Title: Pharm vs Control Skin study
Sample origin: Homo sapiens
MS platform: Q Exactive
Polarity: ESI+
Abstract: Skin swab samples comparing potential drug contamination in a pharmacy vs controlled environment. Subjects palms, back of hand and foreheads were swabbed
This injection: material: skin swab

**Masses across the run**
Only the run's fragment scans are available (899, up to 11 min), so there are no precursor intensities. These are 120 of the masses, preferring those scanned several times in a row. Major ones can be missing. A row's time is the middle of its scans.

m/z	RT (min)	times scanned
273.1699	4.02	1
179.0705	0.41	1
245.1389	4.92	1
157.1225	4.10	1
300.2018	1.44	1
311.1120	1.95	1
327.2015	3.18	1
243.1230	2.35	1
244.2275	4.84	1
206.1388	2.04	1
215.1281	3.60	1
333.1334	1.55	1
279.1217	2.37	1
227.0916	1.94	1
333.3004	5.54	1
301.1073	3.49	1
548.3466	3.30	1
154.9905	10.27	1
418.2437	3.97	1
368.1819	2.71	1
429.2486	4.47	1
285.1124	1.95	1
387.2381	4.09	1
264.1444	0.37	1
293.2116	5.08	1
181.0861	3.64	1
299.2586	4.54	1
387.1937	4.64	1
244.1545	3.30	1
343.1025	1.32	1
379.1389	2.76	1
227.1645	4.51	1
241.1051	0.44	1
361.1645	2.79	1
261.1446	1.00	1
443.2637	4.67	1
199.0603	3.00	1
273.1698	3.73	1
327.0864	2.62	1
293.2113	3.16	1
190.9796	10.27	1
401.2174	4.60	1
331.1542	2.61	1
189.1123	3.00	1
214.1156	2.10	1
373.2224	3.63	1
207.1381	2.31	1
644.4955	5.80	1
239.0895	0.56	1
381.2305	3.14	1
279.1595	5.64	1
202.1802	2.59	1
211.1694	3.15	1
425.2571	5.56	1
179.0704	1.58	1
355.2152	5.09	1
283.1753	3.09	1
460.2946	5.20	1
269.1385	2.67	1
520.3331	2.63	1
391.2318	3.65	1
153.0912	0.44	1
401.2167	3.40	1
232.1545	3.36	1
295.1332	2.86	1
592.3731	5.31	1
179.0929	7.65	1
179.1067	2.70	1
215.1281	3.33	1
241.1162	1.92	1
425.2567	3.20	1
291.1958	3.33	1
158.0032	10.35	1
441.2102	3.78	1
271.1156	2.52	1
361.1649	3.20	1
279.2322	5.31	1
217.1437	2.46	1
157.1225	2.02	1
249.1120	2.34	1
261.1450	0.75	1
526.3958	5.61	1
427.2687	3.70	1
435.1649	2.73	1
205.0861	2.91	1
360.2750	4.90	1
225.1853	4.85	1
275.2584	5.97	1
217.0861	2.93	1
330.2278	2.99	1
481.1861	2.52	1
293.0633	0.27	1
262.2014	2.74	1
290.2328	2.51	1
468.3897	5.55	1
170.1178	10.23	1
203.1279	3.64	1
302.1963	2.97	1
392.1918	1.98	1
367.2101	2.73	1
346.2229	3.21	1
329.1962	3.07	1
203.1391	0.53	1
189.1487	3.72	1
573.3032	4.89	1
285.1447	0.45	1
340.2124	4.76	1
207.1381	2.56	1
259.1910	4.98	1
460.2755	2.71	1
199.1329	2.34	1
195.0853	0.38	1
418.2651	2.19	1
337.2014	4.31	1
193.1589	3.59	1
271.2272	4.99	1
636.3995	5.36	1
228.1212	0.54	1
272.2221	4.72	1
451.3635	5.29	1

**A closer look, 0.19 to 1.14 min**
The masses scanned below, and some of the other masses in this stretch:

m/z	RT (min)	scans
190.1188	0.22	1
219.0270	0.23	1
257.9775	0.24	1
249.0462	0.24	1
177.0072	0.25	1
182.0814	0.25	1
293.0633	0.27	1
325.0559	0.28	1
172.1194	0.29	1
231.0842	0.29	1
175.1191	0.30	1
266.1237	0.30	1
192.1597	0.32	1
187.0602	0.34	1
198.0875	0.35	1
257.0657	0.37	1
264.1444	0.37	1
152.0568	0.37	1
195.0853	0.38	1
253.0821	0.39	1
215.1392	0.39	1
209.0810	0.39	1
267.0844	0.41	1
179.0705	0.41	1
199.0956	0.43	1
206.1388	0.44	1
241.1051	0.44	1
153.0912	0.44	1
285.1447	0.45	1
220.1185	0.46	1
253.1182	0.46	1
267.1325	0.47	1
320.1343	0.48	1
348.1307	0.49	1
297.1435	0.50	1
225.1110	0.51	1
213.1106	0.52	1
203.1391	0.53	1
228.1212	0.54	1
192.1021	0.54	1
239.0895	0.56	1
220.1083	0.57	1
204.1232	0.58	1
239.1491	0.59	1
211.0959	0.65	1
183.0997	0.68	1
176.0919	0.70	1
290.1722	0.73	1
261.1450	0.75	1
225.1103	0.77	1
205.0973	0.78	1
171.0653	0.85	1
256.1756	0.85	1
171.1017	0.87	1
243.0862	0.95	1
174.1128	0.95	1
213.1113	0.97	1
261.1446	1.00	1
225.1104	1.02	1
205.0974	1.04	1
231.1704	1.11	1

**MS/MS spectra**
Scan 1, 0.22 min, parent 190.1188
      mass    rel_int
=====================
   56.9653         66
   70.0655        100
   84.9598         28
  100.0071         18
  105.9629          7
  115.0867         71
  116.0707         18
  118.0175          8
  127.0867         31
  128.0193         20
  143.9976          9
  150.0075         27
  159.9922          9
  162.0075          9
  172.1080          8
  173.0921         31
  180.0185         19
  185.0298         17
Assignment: C7H16N3O3+; most likely C7H15N3O3 as [M+H]+. No structure assigned. Confidence 0.98. Class: Carboxylic acids and derivatives.
Chance of each structure for C7H15N3O3 [M+H]+: 2-amino-5-[(2-aminoacetyl)amino]pentanoic acid, NCC(=O)NCCCC(N)C(=O)O: 0.20; 5-amino-2-[(2-aminoacetyl)amino]pentanoic acid, NCCCC(NC(=O)CN)C(=O)O (in silico): 0.07; other: 0.73
Peak formulas, by exact mass: 70.0655 C4H8N+; 115.0867 C5H11N2O+ (C2H5NO2 lost); 116.0707 C5H10NO2+ (C2H6N2O lost); 127.0867 C6H11N2O+ (CH5NO2 lost); 172.1080 C7H14N3O2+ (H2O lost); 173.0921 C7H13N2O3+ (NH3 lost)

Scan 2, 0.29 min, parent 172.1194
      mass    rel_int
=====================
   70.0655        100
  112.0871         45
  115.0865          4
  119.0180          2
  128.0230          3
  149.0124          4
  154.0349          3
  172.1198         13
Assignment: Ion formula C6H14N5O+; adduct and structure open. Confidence 0.98.
Peak formulas, by exact mass: 70.0655 C4H8N+; 112.0871 C5H10N3+ (CH4N2O lost); 172.1198 C6H14N5O+ (precursor)

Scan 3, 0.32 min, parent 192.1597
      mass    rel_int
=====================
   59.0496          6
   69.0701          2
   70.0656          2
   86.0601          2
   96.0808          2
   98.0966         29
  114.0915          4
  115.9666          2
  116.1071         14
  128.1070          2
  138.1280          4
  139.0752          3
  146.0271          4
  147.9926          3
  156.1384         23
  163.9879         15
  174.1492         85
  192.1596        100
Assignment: Tentative: Triisopropanolamine (C9H21NO3, [M+H]+), C(C)(O)CN(CC(C)O)CC(C)O, or a close isomer.
Peak formulas, by exact mass: 59.0496 C3H7O+; 96.0808 C6H10N+; 98.0966 C6H12N+; 114.0915 C6H12NO+; 116.1071 C6H14NO+ (C3H8O2 lost); 138.1280 C9H16N+ (3 H2O lost); 156.1384 C9H18NO+ (2 H2O lost); 174.1492 C9H20NO2+ (H2O lost); 192.1596 C9H22NO3+ (precursor)

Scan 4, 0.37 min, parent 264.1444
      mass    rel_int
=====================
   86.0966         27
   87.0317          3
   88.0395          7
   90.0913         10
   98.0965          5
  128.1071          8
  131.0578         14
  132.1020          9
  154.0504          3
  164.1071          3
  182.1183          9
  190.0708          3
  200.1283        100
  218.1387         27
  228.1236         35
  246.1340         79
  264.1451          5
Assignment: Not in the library, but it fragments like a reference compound (CC(C)(C)C(N)C(=O)OCC(=O)C(O)C(O)C(O)CO) offset by -30.0106 = -CH2O. That gives C11H21NO6 ([M+H]+). The link is tentative.
Peak formulas, by exact mass: 86.0966 C5H12N+; 98.0965 C6H12N+; 128.1071 C7H14NO+; 132.1020 C6H14NO2+; 164.1071 C10H14NO+; 182.1183 C10H16NO2+; 200.1283 C10H18NO3+ (CH2O2 + H2O lost); 218.1387 C10H20NO4+ (CH2O2 lost); 228.1236 C11H18NO4+ (2 H2O lost); 246.1340 C11H20NO5+ (H2O lost); 264.1451 C11H22NO6+ (precursor)

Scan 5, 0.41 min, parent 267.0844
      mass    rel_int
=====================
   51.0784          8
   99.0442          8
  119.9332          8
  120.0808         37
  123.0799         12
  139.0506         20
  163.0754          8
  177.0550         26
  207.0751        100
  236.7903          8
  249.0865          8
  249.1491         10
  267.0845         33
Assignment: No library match. Formula: undetermined. By mass alone: 139.0506 C6H7N2O2+, 120.0808 C8H10N+, 99.0442 C5H7O2+.

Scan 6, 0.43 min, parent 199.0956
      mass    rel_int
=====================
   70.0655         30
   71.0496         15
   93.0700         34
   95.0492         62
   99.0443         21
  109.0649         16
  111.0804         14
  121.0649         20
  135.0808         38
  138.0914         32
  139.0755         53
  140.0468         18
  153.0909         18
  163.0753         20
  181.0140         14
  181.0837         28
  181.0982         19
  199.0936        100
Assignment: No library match. Formula: undetermined. Neutral losses: 2 H2O to 163.0753, CH2O2 to 153.0909, C2H4O2 to 139.0755, CH2O2 + H2O to 135.0808. By mass alone: 139.0755 C8H11O2+, 138.0914 C8H12NO+, 135.0808 C9H11O+, 121.0649 C8H9O+, 111.0804 C7H11O+, 109.0649 C7H9O+, 99.0443 C5H7O2+, 95.0492 C6H7O+, 93.0700 C7H9+, 71.0496 C4H7O+, 70.0655 C4H8N+.

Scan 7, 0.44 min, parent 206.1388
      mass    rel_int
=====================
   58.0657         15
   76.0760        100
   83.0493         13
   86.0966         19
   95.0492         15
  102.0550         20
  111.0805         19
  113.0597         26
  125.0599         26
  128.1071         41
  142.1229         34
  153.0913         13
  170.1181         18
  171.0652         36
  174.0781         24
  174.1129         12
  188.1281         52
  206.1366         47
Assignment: [M+H]+ of C9H19NO4; probably Dexpanthenol, CC(C)(CO)C(O)C(=O)NCCCO or a near isomer. Confidence 0.78.
Chance of each structure for C9H19NO4 [M+H]+: Dexpanthenol, CC(C)(CO)C(O)C(=O)NCCCO: 0.49; 2,4-dihydroxy-2-(3-hydroxypropylamino)-3,3-dimethylbutanal, CC(C)(CO)C(O)(C=O)NCCCO: 0.04; other: 0.47
Peak formulas, by exact mass: 58.0657 C3H8N+; 76.0760 C3H10NO+; 83.0493 C5H7O+; 86.0966 C5H12N+; 95.0492 C6H7O+; 102.0550 C4H8NO2+; 111.0805 C7H11O+; 113.0597 C6H9O2+; 125.0599 C7H9O2+; 128.1071 C7H14NO+ (C2H6O3 lost); 142.1229 C8H16NO+ (CH2O2 + H2O lost); 153.0913 C9H13O2+ (2 H2O + NH3 lost); 170.1181 C9H16NO2+ (2 H2O lost); 174.1129 C8H16NO3+ (CH4O lost); 188.1281 C9H18NO3+ (H2O lost); 206.1366 C9H20NO4+ (precursor)

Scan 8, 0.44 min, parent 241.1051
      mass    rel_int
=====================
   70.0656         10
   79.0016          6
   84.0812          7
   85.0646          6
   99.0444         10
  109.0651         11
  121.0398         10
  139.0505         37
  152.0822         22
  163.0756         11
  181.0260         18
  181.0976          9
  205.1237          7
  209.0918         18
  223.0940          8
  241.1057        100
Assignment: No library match. Formula: undetermined. Neutral losses: H2O to 223.0940. By mass alone: 152.0822 C7H10N3O+, 99.0444 C5H7O2+, 85.0646 C5H9O+, 84.0812 C5H10N+, 70.0656 C4H8N+.

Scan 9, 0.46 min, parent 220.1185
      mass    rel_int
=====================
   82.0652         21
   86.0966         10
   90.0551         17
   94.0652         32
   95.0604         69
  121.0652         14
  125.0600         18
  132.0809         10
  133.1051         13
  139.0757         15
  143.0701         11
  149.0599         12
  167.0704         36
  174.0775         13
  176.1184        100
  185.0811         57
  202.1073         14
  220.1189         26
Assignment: Tentative composition C9H18NO5+. A better scan would help confirm this. Confidence 0.67.
Peak formulas, by exact mass: 121.0652 C8H9O+; 125.0600 C7H9O2+; 139.0757 C8H11O2+; 143.0701 C7H11O3+ (C2H7NO2 lost); 149.0599 C9H9O2+; 167.0704 C9H11O3+ (2 H2O + NH3 lost); 185.0811 C9H13O4+ (H2O + NH3 lost); 202.1073 C9H16NO4+ (H2O lost); 220.1189 C9H18NO5+ (precursor)

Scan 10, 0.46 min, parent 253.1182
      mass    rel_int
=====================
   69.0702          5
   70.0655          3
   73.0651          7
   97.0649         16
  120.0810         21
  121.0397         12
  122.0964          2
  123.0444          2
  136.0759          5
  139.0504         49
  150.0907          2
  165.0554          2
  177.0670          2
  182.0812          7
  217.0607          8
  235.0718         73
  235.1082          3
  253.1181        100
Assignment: C12H17N2O4+; most likely C12H16N2O4 as [M+H]+. No structure assigned. Confidence 0.93.
Peak formulas, by exact mass: 69.0702 C5H9+; 73.0651 C4H9O+; 97.0649 C6H9O+; 120.0810 C8H10N+; 121.0397 C6H5N2O+; 136.0759 C8H10NO+; 139.0504 C6H7N2O2+; 182.0812 C9H12NO3+ (C3H5NO lost); 235.1082 C12H15N2O3+ (H2O lost); 253.1181 C12H17N2O4+ (precursor)

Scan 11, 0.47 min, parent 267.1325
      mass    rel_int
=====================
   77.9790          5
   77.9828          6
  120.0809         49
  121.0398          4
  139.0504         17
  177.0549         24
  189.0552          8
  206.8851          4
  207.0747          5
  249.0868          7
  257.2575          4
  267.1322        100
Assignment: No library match. Formula: undetermined. By mass alone: 139.0504 C6H7N2O2+, 120.0809 C8H10N+.

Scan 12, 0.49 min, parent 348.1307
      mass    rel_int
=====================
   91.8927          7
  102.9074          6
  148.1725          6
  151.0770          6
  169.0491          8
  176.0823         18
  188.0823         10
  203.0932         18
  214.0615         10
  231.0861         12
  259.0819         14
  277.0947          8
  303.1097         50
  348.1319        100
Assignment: Tentative composition C15H18N5O5+. Confidence 0.64.
Peak formulas, by exact mass: 169.0491 C8H9O4+; 176.0823 C9H10N3O+; 188.0823 C10H10N3O+; 203.0932 C10H11N4O+; 214.0615 C11H8N3O2+; 231.0861 C8H13N3O5+•; 303.1097 C14H15N4O4+ (CH3NO lost); 348.1319 C15H18N5O5+ (precursor)

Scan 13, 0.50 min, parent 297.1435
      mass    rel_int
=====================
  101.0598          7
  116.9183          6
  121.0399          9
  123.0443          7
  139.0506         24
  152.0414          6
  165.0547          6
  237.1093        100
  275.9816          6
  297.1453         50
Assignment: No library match. Formula: undetermined. By mass alone: 139.0506 C6H7N2O2+, 123.0443 C7H7O2+, 101.0598 C5H9O2+.

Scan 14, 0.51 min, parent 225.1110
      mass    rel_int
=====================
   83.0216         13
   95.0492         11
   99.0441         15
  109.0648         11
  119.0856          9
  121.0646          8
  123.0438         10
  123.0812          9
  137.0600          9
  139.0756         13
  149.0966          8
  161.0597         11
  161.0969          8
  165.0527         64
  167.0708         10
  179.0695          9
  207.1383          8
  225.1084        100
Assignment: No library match. Formula: undetermined. Neutral losses: C2H6O to 179.0695. By mass alone: 167.0708 C9H11O3+, 149.0966 C10H13O+, 139.0756 C8H11O2+, 137.0600 C8H9O2+, 123.0438 C7H7O2+, 121.0646 C8H9O+, 119.0856 C9H11+, 109.0648 C7H9O+, 99.0441 C5H7O2+, 95.0492 C6H7O+.

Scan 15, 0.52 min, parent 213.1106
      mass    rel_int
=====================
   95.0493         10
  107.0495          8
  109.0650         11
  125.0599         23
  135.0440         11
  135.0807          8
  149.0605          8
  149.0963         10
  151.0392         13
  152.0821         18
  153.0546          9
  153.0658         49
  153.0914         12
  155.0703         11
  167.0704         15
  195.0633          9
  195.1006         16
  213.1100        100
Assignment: Tentative composition C9H18NaO4+. A better scan would help confirm this.

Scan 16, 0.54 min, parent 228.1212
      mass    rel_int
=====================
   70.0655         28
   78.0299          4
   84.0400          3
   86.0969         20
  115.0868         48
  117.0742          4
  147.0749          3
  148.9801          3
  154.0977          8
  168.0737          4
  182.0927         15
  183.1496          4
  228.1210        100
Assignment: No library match. Formula: undetermined. By mass alone: 154.0977 C7H12N3O+, 86.0969 C5H12N+, 70.0655 C4H8N+.

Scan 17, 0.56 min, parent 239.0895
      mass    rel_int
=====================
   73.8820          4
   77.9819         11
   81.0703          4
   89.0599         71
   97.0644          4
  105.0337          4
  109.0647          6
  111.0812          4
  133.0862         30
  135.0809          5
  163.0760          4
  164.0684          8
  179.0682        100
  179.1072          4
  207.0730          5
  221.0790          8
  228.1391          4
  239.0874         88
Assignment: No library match. Formula candidates: C10H16NaO5+ 0.25. Neutral losses: C2H4O2 to 179.0682. By mass alone: 133.0862 C6H13O3+, 109.0647 C7H9O+, 89.0599 C4H9O2+.

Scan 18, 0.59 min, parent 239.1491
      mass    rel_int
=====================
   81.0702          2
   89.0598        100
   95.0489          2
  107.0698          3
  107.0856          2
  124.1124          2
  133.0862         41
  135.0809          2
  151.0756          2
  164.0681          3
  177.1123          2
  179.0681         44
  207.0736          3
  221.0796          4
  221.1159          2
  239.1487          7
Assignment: Tentatively pentaethylene glycol, OCCOCCOCCOCCOCCO (C10H22O6, [M+H]+). Confidence 0.52.
Chance of each structure for C10H22O6 [M+H]+: pentaethylene glycol, OCCOCCOCCOCCOCCO: 0.52; other: 0.48
Peak formulas, by exact mass: 89.0598 C4H9O2+; 133.0862 C6H13O3+; 239.1487 C10H23O6+ (precursor)

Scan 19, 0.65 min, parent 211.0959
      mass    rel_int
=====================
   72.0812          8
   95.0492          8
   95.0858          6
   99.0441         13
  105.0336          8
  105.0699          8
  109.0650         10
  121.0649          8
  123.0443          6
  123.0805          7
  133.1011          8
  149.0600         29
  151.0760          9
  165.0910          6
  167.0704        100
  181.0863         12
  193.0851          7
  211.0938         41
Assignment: Tentative composition C11H15O4+. Possibly formed in the source. Confidence 0.75.
Peak formulas, by exact mass: 95.0492 C6H7O+; 95.0858 C7H11+; 99.0441 C5H7O2+; 105.0336 C7H5O+; 105.0699 C8H9+; 109.0650 C7H9O+; 121.0649 C8H9O+ (C3H6O3 lost); 123.0443 C7H7O2+ (C4H8O2 lost); 123.0805 C8H11O+ (C3H4O3 lost); 133.1011 C10H13+ (CH2O4 lost); 149.0600 C9H9O2+ (C2H6O2 lost); 151.0760 C9H11O2+ (C2H4O2 lost); 165.0910 C10H13O2+ (CH2O2 lost); 167.0704 C9H11O3+ (C2H4O lost); 181.0863 C10H13O3+ (CH2O lost)

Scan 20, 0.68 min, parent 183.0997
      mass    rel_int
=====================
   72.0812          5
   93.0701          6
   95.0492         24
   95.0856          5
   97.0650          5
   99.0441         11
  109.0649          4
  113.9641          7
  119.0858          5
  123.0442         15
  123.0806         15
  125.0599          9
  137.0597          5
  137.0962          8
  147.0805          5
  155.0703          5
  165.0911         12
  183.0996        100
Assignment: Tentative composition C6H11N6O+. A better scan would help confirm this.

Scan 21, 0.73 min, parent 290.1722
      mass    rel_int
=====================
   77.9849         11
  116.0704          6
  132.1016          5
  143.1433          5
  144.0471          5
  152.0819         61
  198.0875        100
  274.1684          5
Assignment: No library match. Formula: undetermined. By mass alone: 143.1433 C9H19O+, 116.0704 C5H10NO2+.

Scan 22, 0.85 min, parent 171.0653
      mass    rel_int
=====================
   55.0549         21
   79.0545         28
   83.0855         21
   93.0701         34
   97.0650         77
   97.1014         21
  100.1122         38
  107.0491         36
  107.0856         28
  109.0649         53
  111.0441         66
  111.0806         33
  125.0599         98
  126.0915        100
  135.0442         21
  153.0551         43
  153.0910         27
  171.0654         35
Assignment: C8H11O4+; most likely C8H10O4 as [M+H]+. No structure assigned. Confidence 0.73.
Peak formulas, by exact mass: 55.0549 C4H7+; 79.0545 C6H7+ (C2H4O4 lost); 83.0855 C6H11+ (C2O4 lost); 93.0701 C7H9+ (CH2O4 lost); 97.0650 C6H9O+ (C2H2O3 lost); 107.0491 C7H7O+ (CH2O2 + H2O lost); 109.0649 C7H9O+ (CH2O3 lost); 111.0441 C6H7O2+ (C2H4O2 lost); 125.0599 C7H9O2+ (CH2O2 lost); 135.0442 C8H7O2+ (2 H2O lost); 153.0551 C8H9O3+ (H2O lost); 171.0654 C8H11O4+ (precursor)

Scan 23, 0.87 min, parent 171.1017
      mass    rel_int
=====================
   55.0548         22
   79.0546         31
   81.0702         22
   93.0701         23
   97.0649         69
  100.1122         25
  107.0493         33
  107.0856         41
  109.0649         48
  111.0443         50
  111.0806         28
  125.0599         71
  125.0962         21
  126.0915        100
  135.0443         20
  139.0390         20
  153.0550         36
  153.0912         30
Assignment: C9H15O3+; most likely C9H14O3 as [M+H]+. No structure assigned. Confidence 0.92.
Peak formulas, by exact mass: 55.0548 C4H7+; 79.0546 C6H7+ (C3H8O3 lost); 81.0702 C6H9+ (C3H6O3 lost); 93.0701 C7H9+ (C2H6O3 lost); 97.0649 C6H9O+ (C3H6O2 lost); 107.0493 C7H7O+; 107.0856 C8H11+ (CH2O2 + H2O lost); 109.0649 C7H9O+ (C2H6O2 lost); 111.0443 C6H7O2+ (C3H8O lost); 111.0806 C7H11O+ (C2H4O2 lost); 125.0599 C7H9O2+ (C2H6O lost); 125.0962 C8H13O+ (CH2O2 lost); 153.0912 C9H13O2+ (H2O lost)

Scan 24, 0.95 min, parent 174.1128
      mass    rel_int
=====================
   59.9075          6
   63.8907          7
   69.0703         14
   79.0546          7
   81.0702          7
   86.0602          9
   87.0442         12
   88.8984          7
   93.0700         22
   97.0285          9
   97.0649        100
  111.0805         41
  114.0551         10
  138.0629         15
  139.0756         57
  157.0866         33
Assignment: Ion formula C8H16NO3+; adduct and structure open. Confidence 1.00.
Peak formulas, by exact mass: 69.0703 C5H9+; 79.0546 C6H7+; 81.0702 C6H9+ (C2H7NO3 lost); 87.0442 C4H7O2+ (C4H9NO lost); 93.0700 C7H9+; 97.0285 C5H5O2+; 97.0649 C6H9O+ (C2H7NO2 lost); 111.0805 C7H11O+ (CH5NO2 lost); 139.0756 C8H11O2+ (H2O + NH3 lost); 157.0866 C8H13O3+ (NH3 lost)

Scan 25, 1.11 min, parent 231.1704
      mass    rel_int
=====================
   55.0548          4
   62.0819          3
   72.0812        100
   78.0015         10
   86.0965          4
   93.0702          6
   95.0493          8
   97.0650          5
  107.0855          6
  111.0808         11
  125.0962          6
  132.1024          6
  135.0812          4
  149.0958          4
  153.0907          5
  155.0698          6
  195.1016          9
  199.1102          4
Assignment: C11H23N2O3+; most likely C11H22N2O3 as [M+H]+. No structure assigned. Confidence 0.98. Class: Carboxylic acids and derivatives.
Chance of each structure for C11H22N2O3 [M+H]+: Valylleucine, CC(C)CC(NC(=O)C(N)C(C)C)C(=O)O: 0.07; ValylIsoleucine, CCC(C)C(NC(=O)C(N)C(C)C)C(=O)O: 0.04; other: 0.89
Peak formulas, by exact mass: 55.0548 C4H7+; 72.0812 C4H10N+; 86.0965 C5H12N+; 93.0702 C7H9+; 95.0493 C6H7O+; 97.0650 C6H9O+; 107.0855 C8H11+; 111.0808 C7H11O+; 125.0962 C8H13O+; 132.1024 C6H14NO2+ (C5H9NO lost); 135.0812 C9H11O+; 153.0907 C9H13O2+

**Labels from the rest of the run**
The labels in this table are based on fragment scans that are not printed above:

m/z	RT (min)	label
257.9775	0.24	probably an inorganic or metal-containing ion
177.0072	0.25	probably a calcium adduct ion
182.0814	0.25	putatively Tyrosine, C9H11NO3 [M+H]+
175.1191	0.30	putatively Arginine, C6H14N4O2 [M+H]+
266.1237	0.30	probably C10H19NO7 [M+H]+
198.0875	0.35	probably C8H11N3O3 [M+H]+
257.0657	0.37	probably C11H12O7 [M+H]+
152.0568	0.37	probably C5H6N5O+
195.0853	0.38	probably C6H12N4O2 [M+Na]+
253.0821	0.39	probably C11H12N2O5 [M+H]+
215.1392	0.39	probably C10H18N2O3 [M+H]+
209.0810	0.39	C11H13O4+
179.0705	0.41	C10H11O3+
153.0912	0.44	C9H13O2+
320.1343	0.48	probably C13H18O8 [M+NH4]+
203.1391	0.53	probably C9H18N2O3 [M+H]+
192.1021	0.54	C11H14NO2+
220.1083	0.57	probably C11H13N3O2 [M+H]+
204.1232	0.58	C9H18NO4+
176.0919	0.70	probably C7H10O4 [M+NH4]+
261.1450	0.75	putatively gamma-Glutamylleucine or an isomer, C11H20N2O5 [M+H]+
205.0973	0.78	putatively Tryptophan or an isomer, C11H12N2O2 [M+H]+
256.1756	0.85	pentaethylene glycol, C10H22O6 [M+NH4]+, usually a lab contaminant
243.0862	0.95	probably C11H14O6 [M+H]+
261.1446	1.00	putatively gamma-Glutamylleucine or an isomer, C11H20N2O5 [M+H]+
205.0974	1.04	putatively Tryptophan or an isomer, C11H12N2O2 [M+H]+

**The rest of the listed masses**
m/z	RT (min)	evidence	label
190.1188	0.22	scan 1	probably C7H15N3O3 [M+H]+
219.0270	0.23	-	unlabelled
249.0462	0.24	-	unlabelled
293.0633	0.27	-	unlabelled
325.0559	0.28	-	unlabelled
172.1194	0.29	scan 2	C6H14N5O+
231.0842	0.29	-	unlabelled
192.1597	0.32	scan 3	tentatively Triisopropanolamine or an isomer, C9H21NO3 [M+H]+, usually a lab contaminant
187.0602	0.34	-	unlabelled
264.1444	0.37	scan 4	probably C11H21NO6 [M+H]+
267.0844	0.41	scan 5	unlabelled
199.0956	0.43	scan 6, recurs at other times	unlabelled (perhaps background, or a peak's tail)
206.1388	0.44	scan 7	likely Dexpanthenol or an isomer, C9H19NO4 [M+H]+
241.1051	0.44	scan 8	unlabelled
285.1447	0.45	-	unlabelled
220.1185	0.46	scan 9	tentatively C9H18NO5+
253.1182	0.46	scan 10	probably C12H16N2O4 [M+H]+
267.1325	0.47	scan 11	unlabelled
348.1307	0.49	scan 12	tentatively C15H18N5O5+
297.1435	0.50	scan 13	unlabelled
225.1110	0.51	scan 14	unlabelled
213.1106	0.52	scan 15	tentatively C9H18NaO4+
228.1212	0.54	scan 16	unlabelled
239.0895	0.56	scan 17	unlabelled
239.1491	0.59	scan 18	tentatively pentaethylene glycol, C10H22O6 [M+H]+, usually a lab contaminant
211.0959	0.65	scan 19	tentatively C11H15O4+
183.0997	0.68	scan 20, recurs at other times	tentatively C6H11N6O+ (perhaps background, or a peak's tail)
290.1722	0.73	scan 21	unlabelled
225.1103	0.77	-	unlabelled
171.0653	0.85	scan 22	probably C8H10O4 [M+H]+
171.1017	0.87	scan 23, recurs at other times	probably C9H14O3 [M+H]+ (perhaps background, or a peak's tail)
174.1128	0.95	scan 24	C8H16NO3+
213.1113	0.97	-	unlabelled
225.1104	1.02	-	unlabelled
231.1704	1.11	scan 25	probably C11H22N2O3 [M+H]+